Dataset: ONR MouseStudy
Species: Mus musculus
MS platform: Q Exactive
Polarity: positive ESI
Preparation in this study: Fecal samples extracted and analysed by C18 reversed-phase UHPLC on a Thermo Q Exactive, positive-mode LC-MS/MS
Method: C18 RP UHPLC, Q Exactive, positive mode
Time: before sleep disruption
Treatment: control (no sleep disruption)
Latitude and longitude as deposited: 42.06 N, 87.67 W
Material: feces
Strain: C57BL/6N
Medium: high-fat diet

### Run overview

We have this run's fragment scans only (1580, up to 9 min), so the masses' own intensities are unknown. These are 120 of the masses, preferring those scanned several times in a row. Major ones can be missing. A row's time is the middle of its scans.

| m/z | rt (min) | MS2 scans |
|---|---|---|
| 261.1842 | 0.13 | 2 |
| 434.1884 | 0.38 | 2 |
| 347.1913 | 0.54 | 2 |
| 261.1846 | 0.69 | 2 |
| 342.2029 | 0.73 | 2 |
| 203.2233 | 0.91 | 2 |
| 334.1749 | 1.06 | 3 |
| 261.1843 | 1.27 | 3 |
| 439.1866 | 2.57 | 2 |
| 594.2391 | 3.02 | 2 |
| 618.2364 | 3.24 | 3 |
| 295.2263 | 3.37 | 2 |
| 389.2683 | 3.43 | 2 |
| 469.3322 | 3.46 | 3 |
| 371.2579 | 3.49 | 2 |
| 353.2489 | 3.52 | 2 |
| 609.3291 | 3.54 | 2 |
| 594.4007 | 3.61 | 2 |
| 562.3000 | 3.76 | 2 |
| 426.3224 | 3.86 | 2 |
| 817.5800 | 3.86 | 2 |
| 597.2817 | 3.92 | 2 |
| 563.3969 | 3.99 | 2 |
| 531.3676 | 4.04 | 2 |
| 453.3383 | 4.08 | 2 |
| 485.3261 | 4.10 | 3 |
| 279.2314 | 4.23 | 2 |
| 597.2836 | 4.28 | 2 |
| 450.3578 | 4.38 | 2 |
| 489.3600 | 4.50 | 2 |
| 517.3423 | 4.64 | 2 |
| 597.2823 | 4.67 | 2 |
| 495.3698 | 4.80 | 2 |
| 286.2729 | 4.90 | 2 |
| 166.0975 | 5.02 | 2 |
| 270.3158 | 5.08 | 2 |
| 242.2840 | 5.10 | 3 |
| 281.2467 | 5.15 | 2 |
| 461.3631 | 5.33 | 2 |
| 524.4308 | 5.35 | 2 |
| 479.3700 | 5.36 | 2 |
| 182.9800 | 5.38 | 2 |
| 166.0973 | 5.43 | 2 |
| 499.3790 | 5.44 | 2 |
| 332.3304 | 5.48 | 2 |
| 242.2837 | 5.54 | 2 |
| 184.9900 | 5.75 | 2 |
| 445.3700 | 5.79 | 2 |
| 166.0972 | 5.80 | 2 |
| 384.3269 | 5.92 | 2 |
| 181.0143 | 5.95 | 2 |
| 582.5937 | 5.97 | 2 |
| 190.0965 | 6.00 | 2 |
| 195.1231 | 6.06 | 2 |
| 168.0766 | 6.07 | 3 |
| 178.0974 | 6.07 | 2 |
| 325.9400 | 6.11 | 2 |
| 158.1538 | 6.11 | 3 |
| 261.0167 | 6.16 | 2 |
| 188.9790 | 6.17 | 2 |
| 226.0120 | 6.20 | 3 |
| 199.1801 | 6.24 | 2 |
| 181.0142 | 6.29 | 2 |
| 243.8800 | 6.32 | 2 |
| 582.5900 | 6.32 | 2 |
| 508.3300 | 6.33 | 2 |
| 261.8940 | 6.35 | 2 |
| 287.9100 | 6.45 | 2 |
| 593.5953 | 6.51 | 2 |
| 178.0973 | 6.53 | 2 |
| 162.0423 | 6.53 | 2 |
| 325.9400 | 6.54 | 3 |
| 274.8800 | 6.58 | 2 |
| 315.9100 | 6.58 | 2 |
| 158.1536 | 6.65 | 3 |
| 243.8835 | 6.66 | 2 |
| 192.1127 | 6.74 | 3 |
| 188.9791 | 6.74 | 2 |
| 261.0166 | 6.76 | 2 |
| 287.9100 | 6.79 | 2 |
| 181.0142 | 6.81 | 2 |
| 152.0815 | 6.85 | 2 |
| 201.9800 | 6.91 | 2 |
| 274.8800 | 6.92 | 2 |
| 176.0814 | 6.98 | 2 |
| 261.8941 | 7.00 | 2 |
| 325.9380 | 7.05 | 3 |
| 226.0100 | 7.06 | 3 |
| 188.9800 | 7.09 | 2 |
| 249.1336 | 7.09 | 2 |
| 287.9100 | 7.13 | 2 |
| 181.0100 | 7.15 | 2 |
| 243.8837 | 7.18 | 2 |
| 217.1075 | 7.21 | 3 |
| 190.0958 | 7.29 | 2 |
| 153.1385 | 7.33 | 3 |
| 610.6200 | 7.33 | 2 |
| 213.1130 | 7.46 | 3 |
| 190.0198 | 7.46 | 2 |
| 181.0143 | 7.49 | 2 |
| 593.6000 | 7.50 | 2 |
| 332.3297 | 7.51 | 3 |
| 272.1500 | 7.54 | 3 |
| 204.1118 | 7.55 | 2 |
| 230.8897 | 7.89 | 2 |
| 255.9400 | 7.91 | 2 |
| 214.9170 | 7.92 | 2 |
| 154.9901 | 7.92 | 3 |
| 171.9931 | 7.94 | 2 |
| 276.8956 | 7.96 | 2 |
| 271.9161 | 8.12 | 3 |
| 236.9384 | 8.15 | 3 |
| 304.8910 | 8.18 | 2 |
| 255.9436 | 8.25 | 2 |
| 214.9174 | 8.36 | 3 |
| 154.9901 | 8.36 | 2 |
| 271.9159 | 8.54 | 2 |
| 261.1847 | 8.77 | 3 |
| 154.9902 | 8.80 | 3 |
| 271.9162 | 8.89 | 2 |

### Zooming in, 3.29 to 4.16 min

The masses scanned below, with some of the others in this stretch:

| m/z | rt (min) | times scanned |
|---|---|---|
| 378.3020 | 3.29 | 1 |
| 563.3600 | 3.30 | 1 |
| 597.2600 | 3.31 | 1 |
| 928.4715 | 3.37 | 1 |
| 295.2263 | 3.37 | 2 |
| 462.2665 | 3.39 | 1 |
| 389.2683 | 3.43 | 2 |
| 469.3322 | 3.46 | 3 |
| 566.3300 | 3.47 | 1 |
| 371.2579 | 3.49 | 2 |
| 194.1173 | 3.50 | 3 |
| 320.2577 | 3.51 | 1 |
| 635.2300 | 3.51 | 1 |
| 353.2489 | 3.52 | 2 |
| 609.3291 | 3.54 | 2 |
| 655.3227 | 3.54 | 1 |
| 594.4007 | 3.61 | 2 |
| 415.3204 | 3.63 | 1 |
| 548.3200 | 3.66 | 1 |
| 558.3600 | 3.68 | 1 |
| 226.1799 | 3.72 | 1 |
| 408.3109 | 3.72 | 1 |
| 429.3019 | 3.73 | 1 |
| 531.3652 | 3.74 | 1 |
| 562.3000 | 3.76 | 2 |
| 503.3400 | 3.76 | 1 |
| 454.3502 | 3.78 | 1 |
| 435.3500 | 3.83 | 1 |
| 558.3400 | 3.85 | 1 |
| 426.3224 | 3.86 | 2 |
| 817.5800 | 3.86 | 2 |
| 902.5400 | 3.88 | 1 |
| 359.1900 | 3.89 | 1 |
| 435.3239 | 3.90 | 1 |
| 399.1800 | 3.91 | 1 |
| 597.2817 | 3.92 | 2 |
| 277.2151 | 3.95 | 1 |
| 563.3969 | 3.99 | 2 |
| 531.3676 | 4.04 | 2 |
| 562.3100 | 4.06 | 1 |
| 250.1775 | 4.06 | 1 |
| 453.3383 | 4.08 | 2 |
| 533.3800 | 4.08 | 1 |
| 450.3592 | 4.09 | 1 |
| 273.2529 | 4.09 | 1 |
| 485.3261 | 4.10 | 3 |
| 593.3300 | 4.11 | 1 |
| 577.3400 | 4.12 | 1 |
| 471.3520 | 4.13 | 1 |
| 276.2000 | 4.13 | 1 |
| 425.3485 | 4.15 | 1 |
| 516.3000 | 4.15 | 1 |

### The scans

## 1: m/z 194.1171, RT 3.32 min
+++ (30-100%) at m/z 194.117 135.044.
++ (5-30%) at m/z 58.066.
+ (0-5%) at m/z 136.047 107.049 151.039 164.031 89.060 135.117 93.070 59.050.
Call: C11H16NO2+; most likely C11H16NO2 as [M]+. No structure assigned. Estimated probability 0.85.
Possible structures for C11H16NO2 [M]+ (probability): (4-carboxyphenyl)methyl-trimethylazanium, C[N+](C)(C)Cc1ccc(C(=O)O)cc1 56% | (3-carboxyphenyl)methyl-trimethylazanium, C[N+](C)(C)Cc1cccc(C(=O)O)c1 6% | none of these 38%
Peak formulas, by exact mass: 194.117 = precursor | 135.044 = C8H7O2+ | 107.049 = C7H7O+ | 58.066 = C3H8N+

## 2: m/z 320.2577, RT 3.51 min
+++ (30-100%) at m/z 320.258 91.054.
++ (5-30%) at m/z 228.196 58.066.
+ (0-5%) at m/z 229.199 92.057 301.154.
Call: C20H34NO2+; most likely C20H34NO2 as [M]+. No structure assigned. Estimated probability 0.93.
Possible structures for C20H34NO2 [M]+ (probability): C[N+](C)(CCCCCCCCCCC(=O)O)Cc1ccccc1 (in silico) 21% | none of these 79%
Peak formulas, by exact mass: 320.258 = precursor | 228.196 = C13H26NO2+ | 91.054 = C7H7+ | 58.066 = C3H8N+

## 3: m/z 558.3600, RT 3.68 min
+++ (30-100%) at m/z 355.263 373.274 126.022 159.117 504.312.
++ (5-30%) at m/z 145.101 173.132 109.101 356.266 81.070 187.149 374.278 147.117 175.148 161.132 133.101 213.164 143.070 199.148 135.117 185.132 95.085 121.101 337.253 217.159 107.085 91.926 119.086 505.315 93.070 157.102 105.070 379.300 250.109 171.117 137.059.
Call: C29H52NO9+; most likely C29H48O9 as [M+NH4]+. No structure assigned. Estimated probability 0.95. Class: Steroids and steroid derivatives.
Peak formulas, by exact mass: 379.300 = C27H39O+ | 217.159 = C15H21O+ | 213.164 = C16H21+ | 199.148 = C15H19+ | 187.149 = C14H19+ | 185.132 = C14H17+ | 175.148 = C13H19+ | 173.132 = C13H17+ | 171.117 = C13H15+ | 161.132 = C12H17+ | 159.117 = C12H15+ | 157.102 = C12H13+ | 147.117 = C11H15+ | 145.101 = C11H13+ | 143.070 = C7H11O3+ | 137.059 = C8H9O2+ | 135.117 = C10H15+ | 133.101 = C10H13+ | 121.101 = C9H13+ | 119.086 = C9H11+ | 109.101 = C8H13+ | 107.085 = C8H11+ | 105.070 = C8H9+ | 95.085 = C7H11+ | 93.070 = C7H9+ | 81.070 = C6H9+

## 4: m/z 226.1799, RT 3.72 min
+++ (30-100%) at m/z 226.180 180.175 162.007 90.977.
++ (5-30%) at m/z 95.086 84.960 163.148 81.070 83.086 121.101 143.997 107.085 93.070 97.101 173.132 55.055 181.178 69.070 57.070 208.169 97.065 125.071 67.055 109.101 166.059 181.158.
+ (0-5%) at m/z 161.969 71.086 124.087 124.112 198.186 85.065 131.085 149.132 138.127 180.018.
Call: Composition C13H24NO2+; not identified further. Estimated probability 1.00.
Peak formulas, by exact mass: 226.180 = precursor | 208.169 = C13H22NO+ | 198.186 = C12H24NO+ | 181.158 = C12H21O+ | 180.175 = C12H22N+ | 173.132 = C13H17+ | 163.148 = C12H19+ | 149.132 = C11H17+ | 138.127 = C9H16N+ | 131.085 = C10H11+ | 124.112 = C8H14N+ | 121.101 = C9H13+ | 109.101 = C8H13+ | 107.085 = C8H11+ | 97.101 = C7H13+ | 97.065 = C6H9O+ | 95.086 = C7H11+ | 93.070 = C7H9+ | 85.065 = C5H9O+ | 83.086 = C6H11+ | 81.070 = C6H9+ | 71.086 = C5H11+ | 69.070 = C5H9+ | 67.055 = C5H7+ | 57.070 = C4H9+ | 55.055 = C4H7+

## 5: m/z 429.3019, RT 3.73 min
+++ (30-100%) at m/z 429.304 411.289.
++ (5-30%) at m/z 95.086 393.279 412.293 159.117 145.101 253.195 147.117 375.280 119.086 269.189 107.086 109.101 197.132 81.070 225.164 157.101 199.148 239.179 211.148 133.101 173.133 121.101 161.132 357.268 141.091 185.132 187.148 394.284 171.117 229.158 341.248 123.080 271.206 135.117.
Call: Level 3: related to the [M+H-2H2O]+ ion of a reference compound, CC(CCCC(C)C1CCC2C3C(O)CC4CC(O)C(O)CC4(C)C3CC(O)C12C)C(=O)O, with -H2 (-2.0157 Da). That gives C27H41O4+. The scaffold is a hypothesis.
Peak formulas, by exact mass: 429.304 = precursor | 411.289 = C27H39O3+ | 393.279 = C27H37O2+ | 341.248 = C23H33O2+ | 271.206 = C19H27O+ | 269.189 = C19H25O+ | 253.195 = C19H25+ | 239.179 = C18H23+ | 229.158 = C16H21O+ | 225.164 = C17H21+ | 211.148 = C16H19+ | 199.148 = C15H19+ | 197.132 = C15H17+ | 187.148 = C14H19+ | 185.132 = C14H17+ | 173.133 = C13H17+ | 171.117 = C13H15+ | 161.132 = C12H17+ | 159.117 = C12H15+ | 157.101 = C12H13+ | 147.117 = C11H15+ | 145.101 = C11H13+ | 133.101 = C10H13+ | 121.101 = C9H13+ | 119.086 = C9H11+ | 109.101 = C8H13+ | 107.086 = C8H11+ | 95.086 = C7H11+

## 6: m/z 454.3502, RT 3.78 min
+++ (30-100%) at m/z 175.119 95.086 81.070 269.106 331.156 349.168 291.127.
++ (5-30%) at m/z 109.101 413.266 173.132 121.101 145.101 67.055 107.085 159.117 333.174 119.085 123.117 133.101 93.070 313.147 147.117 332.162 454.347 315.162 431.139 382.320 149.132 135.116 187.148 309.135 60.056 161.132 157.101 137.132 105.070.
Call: Low-mass fragments fit 173.132 C13H17+, 161.132 C12H17+, 159.117 C12H15+, 157.101 C12H13+, 149.132 C11H17+, 147.117 C11H15+, 145.101 C11H13+, 137.132 C10H17+, 135.116 C10H15+, 133.101 C10H13+, 123.117 C9H15+, 121.101 C9H13+, 119.085 C9H11+, 109.101 C8H13+, 107.085 C8H11+, 105.070 C8H9+, 95.086 C7H11+, 93.070 C7H9+, 81.070 C6H9+, 67.055 C5H7+. Formula candidates: C26H48NO5+, score 0.13. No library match.

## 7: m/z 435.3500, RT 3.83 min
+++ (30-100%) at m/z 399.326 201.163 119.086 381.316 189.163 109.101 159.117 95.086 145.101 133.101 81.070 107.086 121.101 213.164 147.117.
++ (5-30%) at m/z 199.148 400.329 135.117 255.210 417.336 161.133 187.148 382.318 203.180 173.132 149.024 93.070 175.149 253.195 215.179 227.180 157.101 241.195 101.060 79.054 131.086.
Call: Likely Latimerol, CC(CCCC(CO)CO)C1CCC2C3C(O)CC4CC(O)CCC4(C)C3CC(O)C12C or a close isomer (C27H48O5, [M+H-H2O]+). Estimated probability 0.83. Class: Steroids and steroid derivatives.
Peak formulas, by exact mass: 417.336 = C27H45O3+ | 399.326 = C27H43O2+ | 381.316 = C27H41O+ | 227.180 = C17H23+ | 215.179 = C16H23+ | 213.164 = C16H21+ | 203.180 = C15H23+ | 201.163 = C15H21+ | 199.148 = C15H19+ | 189.163 = C14H21+ | 187.148 = C14H19+ | 175.149 = C13H19+ | 173.132 = C13H17+ | 161.133 = C12H17+ | 159.117 = C12H15+ | 157.101 = C12H13+ | 149.024 = C8H5O3+ | 147.117 = C11H15+ | 145.101 = C11H13+ | 135.117 = C10H15+ | 133.101 = C10H13+ | 131.086 = C10H11+ | 121.101 = C9H13+ | 119.086 = C9H11+ | 109.101 = C8H13+ | 107.086 = C8H11+ | 101.060 = C5H9O2+ | 95.086 = C7H11+ | 93.070 = C7H9+ | 81.070 = C6H9+ | 79.054 = C6H7+

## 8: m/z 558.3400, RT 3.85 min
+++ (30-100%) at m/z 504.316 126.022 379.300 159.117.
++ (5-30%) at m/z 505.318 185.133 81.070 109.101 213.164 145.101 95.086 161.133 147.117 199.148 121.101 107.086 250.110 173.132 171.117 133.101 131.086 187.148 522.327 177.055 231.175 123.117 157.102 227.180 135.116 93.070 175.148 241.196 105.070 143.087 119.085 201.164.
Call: Low-mass fragments fit 173.132 C13H17+, 171.117 C13H15+, 161.133 C12H17+, 159.117 C12H15+, 157.102 C12H13+, 147.117 C11H15+, 145.101 C11H13+, 135.116 C10H15+, 133.101 C10H13+, 131.086 C10H11+, 123.117 C9H15+, 121.101 C9H13+, 119.085 C9H11+, 109.101 C8H13+, 107.086 C8H11+, 105.070 C8H9+, 95.086 C7H11+, 93.070 C7H9+, 81.070 C6H9+. Formula candidates: C25H53NO10P+, score 0.11. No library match.

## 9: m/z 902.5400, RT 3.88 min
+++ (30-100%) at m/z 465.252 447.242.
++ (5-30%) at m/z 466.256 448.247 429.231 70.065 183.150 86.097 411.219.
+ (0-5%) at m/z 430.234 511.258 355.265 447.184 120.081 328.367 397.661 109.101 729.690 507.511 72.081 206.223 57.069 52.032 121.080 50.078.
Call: Low-mass fragments fit 86.097 C5H12N+, 70.065 C4H8N+. No confident formula. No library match.

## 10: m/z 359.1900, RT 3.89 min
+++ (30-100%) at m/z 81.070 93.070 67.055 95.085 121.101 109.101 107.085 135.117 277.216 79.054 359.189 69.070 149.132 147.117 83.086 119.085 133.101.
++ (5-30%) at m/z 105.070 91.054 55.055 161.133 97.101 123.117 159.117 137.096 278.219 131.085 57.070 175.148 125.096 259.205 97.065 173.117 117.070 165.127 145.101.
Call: Low-mass fragments fit 161.133 C12H17+, 159.117 C12H15+, 149.132 C11H17+, 147.117 C11H15+, 145.101 C11H13+, 135.117 C10H15+, 133.101 C10H13+, 131.085 C10H11+, 123.117 C9H15+, 121.101 C9H13+, 119.085 C9H11+, 117.070 C9H9+, 109.101 C8H13+, 107.085 C8H11+, 105.070 C8H9+, 97.101 C7H13+, 95.085 C7H11+, 93.070 C7H9+, 91.054 C7H7+, 83.086 C6H11+, 81.070 C6H9+, 79.054 C6H7+, 69.070 C5H9+, 67.055 C5H7+, 57.070 C4H9+, 55.055 C4H7+. Commonly read as 91.054 (benzyl or tropylium), though other structures fit. Formula candidates: C14H31O10+, score 0.20. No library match.

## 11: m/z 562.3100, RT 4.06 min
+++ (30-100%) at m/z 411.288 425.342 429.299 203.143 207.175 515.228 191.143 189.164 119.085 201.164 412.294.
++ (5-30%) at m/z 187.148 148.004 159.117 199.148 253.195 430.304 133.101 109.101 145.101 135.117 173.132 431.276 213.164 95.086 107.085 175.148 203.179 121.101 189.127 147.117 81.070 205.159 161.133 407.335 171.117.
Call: Low-mass fragments fit 173.132 C13H17+, 171.117 C13H15+, 161.133 C12H17+, 159.117 C12H15+, 147.117 C11H15+, 145.101 C11H13+, 135.117 C10H15+, 133.101 C10H13+, 121.101 C9H13+, 119.085 C9H11+, 109.101 C8H13+, 107.085 C8H11+, 95.086 C7H11+, 81.070 C6H9+. No confident formula. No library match.

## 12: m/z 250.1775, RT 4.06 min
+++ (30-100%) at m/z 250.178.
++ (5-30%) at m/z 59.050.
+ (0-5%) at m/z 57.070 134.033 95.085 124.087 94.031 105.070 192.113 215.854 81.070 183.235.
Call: Tentatively 13-aminotridec-8-enoic acid, NCCCCC=CCCCCCCC(=O)O or a related isomer (C13H25NO2, [M+Na]+). Estimated probability 0.62. Class: Fatty Acyls. This ion alone may not settle the call.
Peak formulas, by exact mass: 250.178 = precursor | 105.070 = C8H9+ | 95.085 = C7H11+ | 59.050 = C3H7O+ | 57.070 = C4H9+

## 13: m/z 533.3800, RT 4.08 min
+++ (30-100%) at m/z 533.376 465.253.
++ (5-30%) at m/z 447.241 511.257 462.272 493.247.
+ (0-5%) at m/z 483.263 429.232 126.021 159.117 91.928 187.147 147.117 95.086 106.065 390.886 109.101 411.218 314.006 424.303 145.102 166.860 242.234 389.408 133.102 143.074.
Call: Low-mass fragments fit 159.117 C12H15+, 147.117 C11H15+, 145.102 C11H13+, 109.101 C8H13+, 106.065 C7H8N+, 95.086 C7H11+. No confident formula. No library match.

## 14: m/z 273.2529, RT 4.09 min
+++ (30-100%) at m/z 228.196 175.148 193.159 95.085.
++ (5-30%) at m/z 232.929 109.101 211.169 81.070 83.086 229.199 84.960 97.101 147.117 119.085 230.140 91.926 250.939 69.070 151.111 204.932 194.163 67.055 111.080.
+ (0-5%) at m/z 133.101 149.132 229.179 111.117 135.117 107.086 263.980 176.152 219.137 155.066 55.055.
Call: Neutral losses: C2H7N to 228.196. Low-mass fragments fit 109.101 C8H13+, 97.101 C7H13+, 83.086 C6H11+, 69.070 C5H9+, 67.055 C5H7+. No confident formula. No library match.

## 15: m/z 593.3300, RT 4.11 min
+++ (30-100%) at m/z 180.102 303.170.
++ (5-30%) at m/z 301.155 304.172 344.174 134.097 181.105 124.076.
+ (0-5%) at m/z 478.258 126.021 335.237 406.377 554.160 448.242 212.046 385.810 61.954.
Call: Tentatively Urobilinogen, CCC1=C(C)C(Cc2[nH]c(Cc3[nH]c(CC4NC(=O)C(C)=C4CC)c(C)c3CCC(=O)O)c(CCC(=O)O)c2C)NC1=O (C33H44N4O6, [M+H]+). Estimated probability 0.62. Class: Tetrapyrroles and derivatives.
Possible structures for C33H44N4O6 [M+H]+ (probability): Urobilinogen, CCC1=C(C)C(Cc2[nH]c(Cc3[nH]c(CC4NC(=O)C(C)=C4CC)c(C)c3CCC(=O)O)c(CCC(=O)O)c2C)NC1=O 62% | CCC1=C(C)C(Cc2[nH]c(Cc3[nH]c(CC4NC(=O)C(CC)=C4C)c(C)c3CCC(=O)O)c(CCC(=O)O)c2C)NC1=O 6% | none of these 32%
Peak formulas, by exact mass: 478.258 = C29H36NO5+ | 303.170 = C17H23N2O3+ | 301.155 = C17H21N2O3+ | 180.102 = C10H14NO2+ | 134.097 = C9H12N+ | 124.076 = C7H10NO+

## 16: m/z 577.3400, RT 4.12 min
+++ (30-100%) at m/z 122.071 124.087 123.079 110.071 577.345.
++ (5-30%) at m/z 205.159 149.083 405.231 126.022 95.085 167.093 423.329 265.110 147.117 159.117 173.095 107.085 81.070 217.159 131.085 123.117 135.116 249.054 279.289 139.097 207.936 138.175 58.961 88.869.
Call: Low-mass fragments fit 159.117 C12H15+, 147.117 C11H15+, 135.116 C10H15+, 131.085 C10H11+, 123.117 C9H15+, 107.085 C8H11+, 95.085 C7H11+, 81.070 C6H9+. No confident formula. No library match.

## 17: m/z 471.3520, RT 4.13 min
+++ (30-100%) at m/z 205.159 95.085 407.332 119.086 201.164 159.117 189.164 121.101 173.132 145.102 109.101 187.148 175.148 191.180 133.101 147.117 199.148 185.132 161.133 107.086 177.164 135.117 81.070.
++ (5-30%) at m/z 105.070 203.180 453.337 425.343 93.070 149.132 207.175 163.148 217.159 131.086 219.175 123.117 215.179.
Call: Low-mass fragments fit 173.132 C13H17+, 163.148 C12H19+, 161.133 C12H17+, 159.117 C12H15+, 149.132 C11H17+, 147.117 C11H15+, 145.102 C11H13+, 135.117 C10H15+, 133.101 C10H13+, 131.086 C10H11+, 123.117 C9H15+, 121.101 C9H13+, 119.086 C9H11+, 109.101 C8H13+, 107.086 C8H11+, 105.070 C8H9+, 95.085 C7H11+, 93.070 C7H9+, 81.070 C6H9+. No confident formula. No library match.

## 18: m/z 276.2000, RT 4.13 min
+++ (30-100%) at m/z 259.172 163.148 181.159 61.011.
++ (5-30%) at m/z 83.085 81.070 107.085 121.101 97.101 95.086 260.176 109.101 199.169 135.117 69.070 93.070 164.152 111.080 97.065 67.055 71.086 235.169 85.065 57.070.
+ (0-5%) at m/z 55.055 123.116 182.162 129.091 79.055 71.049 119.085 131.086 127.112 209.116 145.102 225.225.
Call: Ion formula probably C14H30NO2S+. A better scan would help confirm this. Estimated probability 0.71.
Peak formulas, by exact mass: 259.172 = C14H27O2S+ | 199.169 = C12H23O2+ | 181.159 = C12H21O+ | 163.148 = C12H19+ | 135.117 = C10H15+ | 129.091 = C7H13O2+ | 123.116 = C9H15+ | 121.101 = C9H13+ | 111.080 = C7H11O+ | 109.101 = C8H13+ | 107.085 = C8H11+ | 97.101 = C7H13+ | 97.065 = C6H9O+ | 95.086 = C7H11+ | 93.070 = C7H9+ | 85.065 = C5H9O+ | 83.085 = C6H11+ | 81.070 = C6H9+ | 79.055 = C6H7+ | 71.086 = C5H11+ | 69.070 = C5H9+ | 67.055 = C5H7+ | 61.011 = C2H5S+ | 57.070 = C4H9+ | 55.055 = C4H7+

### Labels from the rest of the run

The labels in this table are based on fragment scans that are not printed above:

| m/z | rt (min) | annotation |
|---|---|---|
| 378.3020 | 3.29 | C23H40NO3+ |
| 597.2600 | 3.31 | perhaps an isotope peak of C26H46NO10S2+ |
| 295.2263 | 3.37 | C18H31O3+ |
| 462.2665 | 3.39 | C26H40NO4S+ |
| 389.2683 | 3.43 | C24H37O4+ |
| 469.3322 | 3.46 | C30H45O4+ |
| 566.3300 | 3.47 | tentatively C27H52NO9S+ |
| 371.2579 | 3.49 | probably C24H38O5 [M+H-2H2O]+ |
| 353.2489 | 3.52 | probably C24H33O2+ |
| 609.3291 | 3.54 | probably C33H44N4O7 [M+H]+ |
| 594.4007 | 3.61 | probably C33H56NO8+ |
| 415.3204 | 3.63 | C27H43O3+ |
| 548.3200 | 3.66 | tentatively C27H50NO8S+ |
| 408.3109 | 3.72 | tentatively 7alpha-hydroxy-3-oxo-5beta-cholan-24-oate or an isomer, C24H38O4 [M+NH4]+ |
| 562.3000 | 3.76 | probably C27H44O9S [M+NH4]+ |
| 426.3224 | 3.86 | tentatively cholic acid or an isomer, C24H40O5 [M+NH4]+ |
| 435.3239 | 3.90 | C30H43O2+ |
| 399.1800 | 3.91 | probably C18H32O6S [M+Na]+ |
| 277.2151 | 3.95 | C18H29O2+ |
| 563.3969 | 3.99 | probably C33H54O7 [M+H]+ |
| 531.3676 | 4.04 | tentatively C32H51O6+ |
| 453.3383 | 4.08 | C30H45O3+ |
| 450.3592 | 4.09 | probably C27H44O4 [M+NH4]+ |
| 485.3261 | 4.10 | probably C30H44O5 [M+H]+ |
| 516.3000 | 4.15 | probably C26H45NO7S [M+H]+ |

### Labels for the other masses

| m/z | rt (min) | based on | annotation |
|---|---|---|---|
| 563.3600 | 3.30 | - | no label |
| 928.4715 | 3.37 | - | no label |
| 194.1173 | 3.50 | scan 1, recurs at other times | probably C11H16NO2 [M]+ (perhaps background, or a peak's tail) |
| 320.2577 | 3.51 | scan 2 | probably C20H34NO2 [M]+ |
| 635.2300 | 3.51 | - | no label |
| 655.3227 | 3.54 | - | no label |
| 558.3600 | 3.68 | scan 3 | probably C29H48O9 [M+NH4]+ |
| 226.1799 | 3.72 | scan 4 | C13H24NO2+ |
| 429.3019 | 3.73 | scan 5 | C27H41O4+ |
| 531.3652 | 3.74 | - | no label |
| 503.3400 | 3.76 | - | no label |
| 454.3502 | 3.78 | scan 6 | no label |
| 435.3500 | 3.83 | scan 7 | likely Latimerol or an isomer, C27H48O5 [M+H-H2O]+ |
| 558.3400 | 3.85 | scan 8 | no label |
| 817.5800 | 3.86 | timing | probably [2M+H]+ of the molecule that gives 426.3224 (tentatively cholic acid or an isomer) |
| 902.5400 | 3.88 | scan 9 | no label |
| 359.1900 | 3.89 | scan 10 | no label |
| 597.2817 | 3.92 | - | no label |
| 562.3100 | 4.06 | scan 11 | no label |
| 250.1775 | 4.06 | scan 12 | tentatively 13-aminotridec-8-enoic acid or an isomer, C13H25NO2 [M+Na]+ |
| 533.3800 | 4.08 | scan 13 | no label |
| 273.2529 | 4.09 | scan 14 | no label |
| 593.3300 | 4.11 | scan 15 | tentatively Urobilinogen, C33H44N4O6 [M+H]+ |
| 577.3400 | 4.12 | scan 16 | no label |
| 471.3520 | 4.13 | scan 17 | no label |
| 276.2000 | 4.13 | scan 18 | tentatively C14H30NO2S+ |
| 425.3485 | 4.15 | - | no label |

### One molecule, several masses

- At 3.86 min, 2 masses probably come from one molecule, tentatively cholic acid or an isomer (C24H40O5): 426.3224 [M+NH4]+ and 817.5800 [2M+H]+.